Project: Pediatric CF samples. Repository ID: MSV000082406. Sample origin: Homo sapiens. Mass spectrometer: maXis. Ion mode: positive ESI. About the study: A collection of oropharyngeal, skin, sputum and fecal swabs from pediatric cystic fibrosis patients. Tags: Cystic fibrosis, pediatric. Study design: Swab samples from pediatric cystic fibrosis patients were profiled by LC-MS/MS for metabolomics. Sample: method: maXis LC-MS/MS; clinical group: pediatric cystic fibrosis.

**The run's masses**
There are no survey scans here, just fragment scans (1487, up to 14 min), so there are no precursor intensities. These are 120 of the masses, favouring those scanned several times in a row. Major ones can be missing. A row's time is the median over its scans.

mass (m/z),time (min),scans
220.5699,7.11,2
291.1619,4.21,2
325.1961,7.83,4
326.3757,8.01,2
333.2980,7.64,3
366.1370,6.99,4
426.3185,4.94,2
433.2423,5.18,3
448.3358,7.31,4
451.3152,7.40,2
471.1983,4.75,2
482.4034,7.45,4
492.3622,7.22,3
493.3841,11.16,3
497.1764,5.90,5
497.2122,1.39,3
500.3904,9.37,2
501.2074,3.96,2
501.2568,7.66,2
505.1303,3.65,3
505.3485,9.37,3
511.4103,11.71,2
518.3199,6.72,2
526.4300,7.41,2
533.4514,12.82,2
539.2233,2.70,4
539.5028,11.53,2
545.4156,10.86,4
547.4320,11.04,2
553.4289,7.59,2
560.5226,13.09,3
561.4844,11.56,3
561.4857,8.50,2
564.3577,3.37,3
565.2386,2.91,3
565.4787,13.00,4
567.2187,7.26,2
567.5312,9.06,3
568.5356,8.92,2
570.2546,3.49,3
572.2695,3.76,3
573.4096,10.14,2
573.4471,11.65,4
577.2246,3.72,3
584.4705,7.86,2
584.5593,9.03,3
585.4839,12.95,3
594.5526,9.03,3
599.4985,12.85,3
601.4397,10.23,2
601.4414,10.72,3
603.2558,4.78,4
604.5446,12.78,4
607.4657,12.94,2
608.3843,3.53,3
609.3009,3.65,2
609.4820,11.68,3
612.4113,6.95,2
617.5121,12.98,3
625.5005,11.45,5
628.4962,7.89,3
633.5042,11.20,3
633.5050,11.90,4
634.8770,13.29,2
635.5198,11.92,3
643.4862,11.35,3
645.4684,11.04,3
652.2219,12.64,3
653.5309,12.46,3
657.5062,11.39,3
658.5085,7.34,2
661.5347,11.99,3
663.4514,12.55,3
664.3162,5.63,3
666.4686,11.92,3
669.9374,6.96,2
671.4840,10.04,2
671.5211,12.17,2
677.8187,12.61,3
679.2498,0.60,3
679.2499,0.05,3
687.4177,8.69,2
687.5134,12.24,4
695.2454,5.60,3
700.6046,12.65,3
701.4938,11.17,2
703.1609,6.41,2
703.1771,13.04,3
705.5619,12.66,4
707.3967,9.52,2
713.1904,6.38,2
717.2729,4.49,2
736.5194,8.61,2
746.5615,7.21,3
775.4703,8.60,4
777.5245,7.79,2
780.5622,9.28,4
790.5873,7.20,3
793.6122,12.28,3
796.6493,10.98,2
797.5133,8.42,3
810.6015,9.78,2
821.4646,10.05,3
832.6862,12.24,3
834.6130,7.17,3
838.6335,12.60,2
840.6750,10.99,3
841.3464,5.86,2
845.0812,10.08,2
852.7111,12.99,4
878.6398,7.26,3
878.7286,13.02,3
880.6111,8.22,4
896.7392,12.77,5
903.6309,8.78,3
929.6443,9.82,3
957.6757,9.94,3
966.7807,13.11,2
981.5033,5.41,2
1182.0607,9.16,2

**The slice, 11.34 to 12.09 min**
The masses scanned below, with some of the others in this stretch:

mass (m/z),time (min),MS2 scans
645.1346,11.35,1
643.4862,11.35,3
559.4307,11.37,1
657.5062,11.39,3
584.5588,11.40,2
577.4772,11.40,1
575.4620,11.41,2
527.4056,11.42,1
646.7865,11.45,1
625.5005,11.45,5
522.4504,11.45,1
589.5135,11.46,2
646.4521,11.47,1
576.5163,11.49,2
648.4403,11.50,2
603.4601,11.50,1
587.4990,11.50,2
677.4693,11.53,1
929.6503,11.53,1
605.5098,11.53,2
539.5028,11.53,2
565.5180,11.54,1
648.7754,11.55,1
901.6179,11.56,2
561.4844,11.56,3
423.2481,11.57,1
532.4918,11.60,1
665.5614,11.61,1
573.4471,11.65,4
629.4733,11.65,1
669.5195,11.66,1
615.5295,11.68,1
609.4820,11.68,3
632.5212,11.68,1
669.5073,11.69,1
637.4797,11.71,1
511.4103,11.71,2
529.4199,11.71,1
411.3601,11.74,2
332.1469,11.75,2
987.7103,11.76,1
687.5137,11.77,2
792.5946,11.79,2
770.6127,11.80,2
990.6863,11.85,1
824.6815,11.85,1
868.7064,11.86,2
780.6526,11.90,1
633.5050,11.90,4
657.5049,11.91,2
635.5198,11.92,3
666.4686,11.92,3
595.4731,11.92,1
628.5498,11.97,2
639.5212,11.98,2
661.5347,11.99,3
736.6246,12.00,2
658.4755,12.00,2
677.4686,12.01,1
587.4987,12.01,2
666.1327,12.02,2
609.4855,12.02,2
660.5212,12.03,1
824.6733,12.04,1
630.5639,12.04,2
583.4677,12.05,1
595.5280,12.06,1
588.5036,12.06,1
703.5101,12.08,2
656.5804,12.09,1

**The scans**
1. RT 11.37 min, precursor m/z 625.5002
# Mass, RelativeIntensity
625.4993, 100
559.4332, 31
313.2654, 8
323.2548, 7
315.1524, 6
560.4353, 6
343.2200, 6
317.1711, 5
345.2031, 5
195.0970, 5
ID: Tentative composition C35H70NaO7+. Another ion of the same compound would help confirm this.

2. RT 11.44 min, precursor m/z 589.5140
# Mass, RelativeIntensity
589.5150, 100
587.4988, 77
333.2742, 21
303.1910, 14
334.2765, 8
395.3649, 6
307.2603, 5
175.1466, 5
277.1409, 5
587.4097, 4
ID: Tentative composition C36H70NaO4+. Another ion of the same compound would help confirm this.

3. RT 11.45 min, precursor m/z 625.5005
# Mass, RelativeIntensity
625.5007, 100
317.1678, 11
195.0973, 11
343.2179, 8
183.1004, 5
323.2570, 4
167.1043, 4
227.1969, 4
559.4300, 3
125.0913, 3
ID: Tentative composition C35H70NaO7+. Another ion of the same compound would help confirm this.

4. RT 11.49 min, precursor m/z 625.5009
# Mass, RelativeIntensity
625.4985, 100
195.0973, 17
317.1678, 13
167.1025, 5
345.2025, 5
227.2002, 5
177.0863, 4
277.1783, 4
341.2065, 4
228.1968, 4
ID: Tentative composition C35H70NaO7+. Another ion of the same compound would help confirm this.

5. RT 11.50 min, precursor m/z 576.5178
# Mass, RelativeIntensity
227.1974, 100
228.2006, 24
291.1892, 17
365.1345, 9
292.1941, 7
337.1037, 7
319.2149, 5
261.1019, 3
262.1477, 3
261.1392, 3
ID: Ion formula C33H70NO6+; adduct and structure open. This scan alone may not settle the call. Some main peaks are unassigned, so the spectrum may be mixed.

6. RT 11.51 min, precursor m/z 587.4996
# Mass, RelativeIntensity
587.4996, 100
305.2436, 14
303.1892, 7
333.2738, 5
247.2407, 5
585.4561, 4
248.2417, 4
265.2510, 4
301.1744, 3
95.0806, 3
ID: Tentative composition C36H68NaO4+.

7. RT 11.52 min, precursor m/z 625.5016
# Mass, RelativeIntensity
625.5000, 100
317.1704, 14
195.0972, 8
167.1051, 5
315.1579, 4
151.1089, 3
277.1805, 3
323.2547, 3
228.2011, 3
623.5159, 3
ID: Tentative composition C35H70NaO7+. Another ion of the same compound would help confirm this.

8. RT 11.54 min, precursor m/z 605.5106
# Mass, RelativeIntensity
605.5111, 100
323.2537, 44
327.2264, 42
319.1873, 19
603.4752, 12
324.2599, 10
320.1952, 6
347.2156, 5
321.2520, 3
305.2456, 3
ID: Tentative composition C36H70NaO5+. Another ion of the same compound would help confirm this.

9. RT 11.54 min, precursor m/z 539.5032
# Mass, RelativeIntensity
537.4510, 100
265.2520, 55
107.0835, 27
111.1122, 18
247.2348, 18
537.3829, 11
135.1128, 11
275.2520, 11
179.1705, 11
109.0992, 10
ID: Tentative composition C34H67O4+. Some main peaks are unassigned, so the spectrum may be mixed.

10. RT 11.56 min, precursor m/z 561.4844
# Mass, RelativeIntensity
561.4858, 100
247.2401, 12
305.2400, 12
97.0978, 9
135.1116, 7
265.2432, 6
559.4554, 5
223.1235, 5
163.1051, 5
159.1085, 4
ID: Tentative composition C34H66NaO4+. Another ion of the same compound would help confirm this.

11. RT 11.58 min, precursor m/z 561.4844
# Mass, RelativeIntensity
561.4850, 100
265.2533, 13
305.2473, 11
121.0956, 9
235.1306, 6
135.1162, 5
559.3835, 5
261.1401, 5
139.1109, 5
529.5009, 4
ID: Tentative composition C34H66NaO4+. Another ion of the same compound would help confirm this.

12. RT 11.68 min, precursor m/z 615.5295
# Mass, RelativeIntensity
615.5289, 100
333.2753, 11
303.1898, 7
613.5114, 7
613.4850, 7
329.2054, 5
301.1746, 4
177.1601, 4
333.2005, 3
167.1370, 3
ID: Tentative composition C38H72NaO4+. Another ion of the same compound would help confirm this.

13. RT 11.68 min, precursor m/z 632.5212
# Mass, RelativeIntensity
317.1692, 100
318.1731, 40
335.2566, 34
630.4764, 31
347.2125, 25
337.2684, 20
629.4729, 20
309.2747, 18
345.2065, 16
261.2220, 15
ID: Tentative composition C39H70NO5+. Another ion of the same compound would help confirm this. Some main peaks are unassigned, so the spectrum may be mixed.

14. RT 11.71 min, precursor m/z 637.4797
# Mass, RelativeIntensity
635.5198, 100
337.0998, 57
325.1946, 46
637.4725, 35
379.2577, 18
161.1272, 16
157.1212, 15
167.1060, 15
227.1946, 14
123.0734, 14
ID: Tentative composition C39H66NaO5+. Another ion of the same compound would help confirm this.

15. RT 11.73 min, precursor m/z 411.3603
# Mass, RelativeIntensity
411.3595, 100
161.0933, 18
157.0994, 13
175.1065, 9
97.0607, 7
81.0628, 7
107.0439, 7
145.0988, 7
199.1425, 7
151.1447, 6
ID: Tentative composition C29H47O+. This scan alone may not settle the call.

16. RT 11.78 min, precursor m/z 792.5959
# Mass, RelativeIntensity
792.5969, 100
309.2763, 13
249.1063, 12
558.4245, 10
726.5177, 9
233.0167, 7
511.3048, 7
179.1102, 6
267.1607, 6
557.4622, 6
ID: Probably HexCer 38:2;O3, C44H83NO9, as [M+Na]+. Another ion of the same compound would help confirm this.
Peaks: m/z 233.0167 C7H7NO8+•; m/z 267.1607 C18H21NO+•; m/z 558.4245 C33H59NaO5+•; m/z 792.5969 precursor

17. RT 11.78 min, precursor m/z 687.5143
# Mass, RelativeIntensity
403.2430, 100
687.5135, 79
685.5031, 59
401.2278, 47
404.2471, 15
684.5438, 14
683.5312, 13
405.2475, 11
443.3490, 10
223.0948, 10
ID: Tentative composition C40H72NaO7+. Another ion of the same compound would help confirm this.
Peaks: m/z 223.0948 C12H15O4+; m/z 401.2278 C22H34NaO5+; m/z 403.2430 C22H36NaO5+; m/z 687.5135 precursor

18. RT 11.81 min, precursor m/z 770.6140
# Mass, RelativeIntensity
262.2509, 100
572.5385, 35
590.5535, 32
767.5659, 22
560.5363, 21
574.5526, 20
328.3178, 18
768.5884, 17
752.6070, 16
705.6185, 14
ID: Comes out with scan 16, and together they fit one molecule, C44H83NO9, as [M+Na]+ there and [M+H]+ here. Probably HexCer 38:2;O3, C44H83NO9, as [M+H]+.
Peaks: m/z 262.2509 C18H32N+; m/z 560.5363 C37H70NO2+; m/z 572.5385 C38H70NO2+; m/z 574.5526 C38H72NO2+

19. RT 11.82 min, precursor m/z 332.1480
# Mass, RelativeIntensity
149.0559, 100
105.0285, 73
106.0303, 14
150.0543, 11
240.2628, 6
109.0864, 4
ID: Tentative composition C18H22NO5+. Some main peaks are unassigned, so the spectrum may be mixed.

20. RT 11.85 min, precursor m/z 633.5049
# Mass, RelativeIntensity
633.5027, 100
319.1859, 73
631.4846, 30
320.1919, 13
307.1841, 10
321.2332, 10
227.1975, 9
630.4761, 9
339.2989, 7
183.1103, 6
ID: Tentative composition C37H70NaO6+. The call may need more than this one scan.

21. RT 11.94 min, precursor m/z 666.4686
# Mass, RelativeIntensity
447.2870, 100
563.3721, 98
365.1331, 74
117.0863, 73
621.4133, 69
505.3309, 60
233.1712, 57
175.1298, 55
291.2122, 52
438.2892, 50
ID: Losses from the precursor: C2H7N to 621.4133.

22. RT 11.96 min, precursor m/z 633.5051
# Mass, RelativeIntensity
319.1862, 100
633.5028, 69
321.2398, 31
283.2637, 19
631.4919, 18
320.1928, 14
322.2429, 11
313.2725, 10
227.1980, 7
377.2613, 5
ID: Tentative composition C37H70NaO6+.
Peaks: m/z 283.2637 C18H35O2+; m/z 313.2725 C19H37O3+; m/z 319.1862 C17H28NaO4+; m/z 633.5028 precursor

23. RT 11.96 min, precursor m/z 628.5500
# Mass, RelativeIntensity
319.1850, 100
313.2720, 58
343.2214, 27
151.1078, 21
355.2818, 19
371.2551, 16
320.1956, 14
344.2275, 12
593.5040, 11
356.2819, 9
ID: Ion formula C37H74NO6+; adduct and structure open. Some main peaks are unassigned, so the spectrum may be mixed.

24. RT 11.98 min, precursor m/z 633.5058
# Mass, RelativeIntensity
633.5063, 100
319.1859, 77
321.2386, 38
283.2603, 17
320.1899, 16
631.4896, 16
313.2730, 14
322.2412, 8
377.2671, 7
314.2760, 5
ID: Tentative composition C37H70NaO6+.
Peaks: m/z 313.2730 C19H37O3+; m/z 319.1859 C17H28NaO4+; m/z 321.2386 C18H34NaO3+; m/z 377.2671 C21H38NaO4+; m/z 633.5063 precursor

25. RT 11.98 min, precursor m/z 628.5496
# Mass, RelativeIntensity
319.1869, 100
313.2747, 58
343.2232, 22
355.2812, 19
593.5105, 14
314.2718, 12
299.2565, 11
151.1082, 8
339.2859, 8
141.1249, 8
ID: Ion formula C37H74NO6+; adduct and structure open. Some main peaks are unassigned, so the spectrum may be mixed.

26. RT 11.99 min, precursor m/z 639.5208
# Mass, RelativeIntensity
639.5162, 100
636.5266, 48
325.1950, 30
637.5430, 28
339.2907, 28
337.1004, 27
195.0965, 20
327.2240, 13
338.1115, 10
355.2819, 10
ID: Not annotated.

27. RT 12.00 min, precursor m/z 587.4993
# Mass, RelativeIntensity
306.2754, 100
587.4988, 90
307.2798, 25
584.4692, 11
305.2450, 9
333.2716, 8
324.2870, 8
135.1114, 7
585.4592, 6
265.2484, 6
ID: Ion formula C36H68NaO4+; adduct and structure open. This scan alone may not settle the call. Some main peaks are unassigned, so the spectrum may be mixed.

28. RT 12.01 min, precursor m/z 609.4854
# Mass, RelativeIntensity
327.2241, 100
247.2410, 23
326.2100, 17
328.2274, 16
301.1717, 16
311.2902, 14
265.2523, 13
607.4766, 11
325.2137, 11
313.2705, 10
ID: Ion formula C40H65O4+; adduct and structure open.

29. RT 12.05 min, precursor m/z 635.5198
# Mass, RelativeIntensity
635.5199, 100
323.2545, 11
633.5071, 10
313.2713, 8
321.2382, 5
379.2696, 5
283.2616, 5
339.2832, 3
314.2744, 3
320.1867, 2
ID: Tentative composition C37H72NaO6+.
Peaks: m/z 283.2616 C18H35O2+; m/z 313.2713 C19H37O3+; m/z 321.2382 C18H34NaO3+; m/z 323.2545 C18H36NaO3+; m/z 635.5199 precursor

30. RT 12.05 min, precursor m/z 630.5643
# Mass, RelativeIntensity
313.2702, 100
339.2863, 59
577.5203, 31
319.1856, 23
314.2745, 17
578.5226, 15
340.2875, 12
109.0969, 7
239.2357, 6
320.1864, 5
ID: Ion formula C37H76NO6+; adduct and structure open. Some main peaks are unassigned, so the spectrum may be mixed.

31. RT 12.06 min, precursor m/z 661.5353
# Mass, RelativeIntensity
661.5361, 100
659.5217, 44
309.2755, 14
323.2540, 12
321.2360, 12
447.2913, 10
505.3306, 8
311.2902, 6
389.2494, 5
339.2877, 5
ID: Tentative composition C39H74NaO6+.

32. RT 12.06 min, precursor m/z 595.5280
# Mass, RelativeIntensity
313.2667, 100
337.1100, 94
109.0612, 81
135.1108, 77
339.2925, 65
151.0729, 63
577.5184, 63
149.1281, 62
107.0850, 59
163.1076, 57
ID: Tentative composition C37H71O5+. Some main peaks are unassigned, so the spectrum may be mixed.

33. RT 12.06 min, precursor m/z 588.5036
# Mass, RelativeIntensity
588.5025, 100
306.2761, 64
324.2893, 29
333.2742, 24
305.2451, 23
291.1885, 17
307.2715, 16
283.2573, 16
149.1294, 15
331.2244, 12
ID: Unassigned.

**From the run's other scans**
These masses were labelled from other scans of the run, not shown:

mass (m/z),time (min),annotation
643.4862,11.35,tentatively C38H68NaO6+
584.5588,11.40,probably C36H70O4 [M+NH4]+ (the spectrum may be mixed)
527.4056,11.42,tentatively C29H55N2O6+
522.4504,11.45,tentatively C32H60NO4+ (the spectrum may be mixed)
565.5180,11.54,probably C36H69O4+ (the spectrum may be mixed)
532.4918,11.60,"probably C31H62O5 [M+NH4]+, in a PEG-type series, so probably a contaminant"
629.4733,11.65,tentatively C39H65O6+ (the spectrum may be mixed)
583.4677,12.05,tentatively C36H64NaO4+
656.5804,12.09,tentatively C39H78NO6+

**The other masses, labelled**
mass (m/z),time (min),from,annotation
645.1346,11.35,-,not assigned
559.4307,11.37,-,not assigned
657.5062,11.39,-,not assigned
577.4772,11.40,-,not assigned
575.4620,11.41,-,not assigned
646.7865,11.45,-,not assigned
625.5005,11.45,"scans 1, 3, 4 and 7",tentatively C35H70NaO7+
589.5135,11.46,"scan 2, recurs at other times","tentatively C36H70NaO4+ (perhaps background, or a peak's tail)"
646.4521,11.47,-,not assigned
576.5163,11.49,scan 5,"probably C33H70NO6+ (the spectrum may be mixed), in a PEG-type series, so probably a contaminant"
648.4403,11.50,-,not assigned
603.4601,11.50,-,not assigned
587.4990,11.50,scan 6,tentatively C36H68NaO4+
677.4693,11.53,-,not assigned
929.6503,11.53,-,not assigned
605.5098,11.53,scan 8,tentatively C36H70NaO5+
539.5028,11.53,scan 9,tentatively C34H67O4+ (the spectrum may be mixed)
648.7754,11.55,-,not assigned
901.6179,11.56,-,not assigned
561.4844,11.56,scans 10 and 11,tentatively C34H66NaO4+
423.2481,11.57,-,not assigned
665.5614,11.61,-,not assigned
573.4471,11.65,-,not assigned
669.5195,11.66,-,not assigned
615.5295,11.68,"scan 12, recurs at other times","tentatively C38H72NaO4+ (perhaps background, or a peak's tail)"
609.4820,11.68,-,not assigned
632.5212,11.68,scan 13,tentatively C39H70NO5+ (the spectrum may be mixed)
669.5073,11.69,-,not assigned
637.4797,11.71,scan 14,tentatively C39H66NaO5+
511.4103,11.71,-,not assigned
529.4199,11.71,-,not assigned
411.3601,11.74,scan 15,tentatively C29H47O+
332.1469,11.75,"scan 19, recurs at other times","tentatively C18H22NO5+ (the spectrum may be mixed) (perhaps background, or a peak's tail)"
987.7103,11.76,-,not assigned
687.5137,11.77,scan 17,tentatively C40H72NaO7+
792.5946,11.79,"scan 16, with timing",probably [M+Na]+ of the molecule that gives 770.6127 (likely HexCer 38:2;O3)
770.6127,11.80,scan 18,"likely HexCer 38:2;O3, C44H83NO9 [M+H]+"
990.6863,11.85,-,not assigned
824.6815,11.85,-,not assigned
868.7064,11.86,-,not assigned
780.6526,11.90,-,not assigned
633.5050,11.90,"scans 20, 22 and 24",tentatively C37H70NaO6+
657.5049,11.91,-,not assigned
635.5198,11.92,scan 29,tentatively C37H72NaO6+
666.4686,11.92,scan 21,not assigned
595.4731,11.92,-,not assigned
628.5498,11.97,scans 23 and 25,probably C37H74NO6+ (the spectrum may be mixed)
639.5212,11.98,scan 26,not assigned
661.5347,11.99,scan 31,tentatively C39H74NaO6+
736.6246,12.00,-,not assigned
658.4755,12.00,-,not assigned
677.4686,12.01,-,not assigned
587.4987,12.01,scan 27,probably C36H68NaO4+ (the spectrum may be mixed)
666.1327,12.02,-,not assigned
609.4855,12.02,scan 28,probably C40H65O4+
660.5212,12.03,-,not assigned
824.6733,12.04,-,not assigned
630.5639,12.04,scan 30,probably C37H76NO6+ (the spectrum may be mixed)
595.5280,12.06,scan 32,tentatively C37H71O5+ (the spectrum may be mixed)
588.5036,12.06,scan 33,not assigned
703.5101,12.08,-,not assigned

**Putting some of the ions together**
- At 11.80 min, 2 masses probably come from one molecule, likely HexCer 38:2;O3 (C44H83NO9): 770.6127 [M+H]+ and 792.5946 [M+Na]+.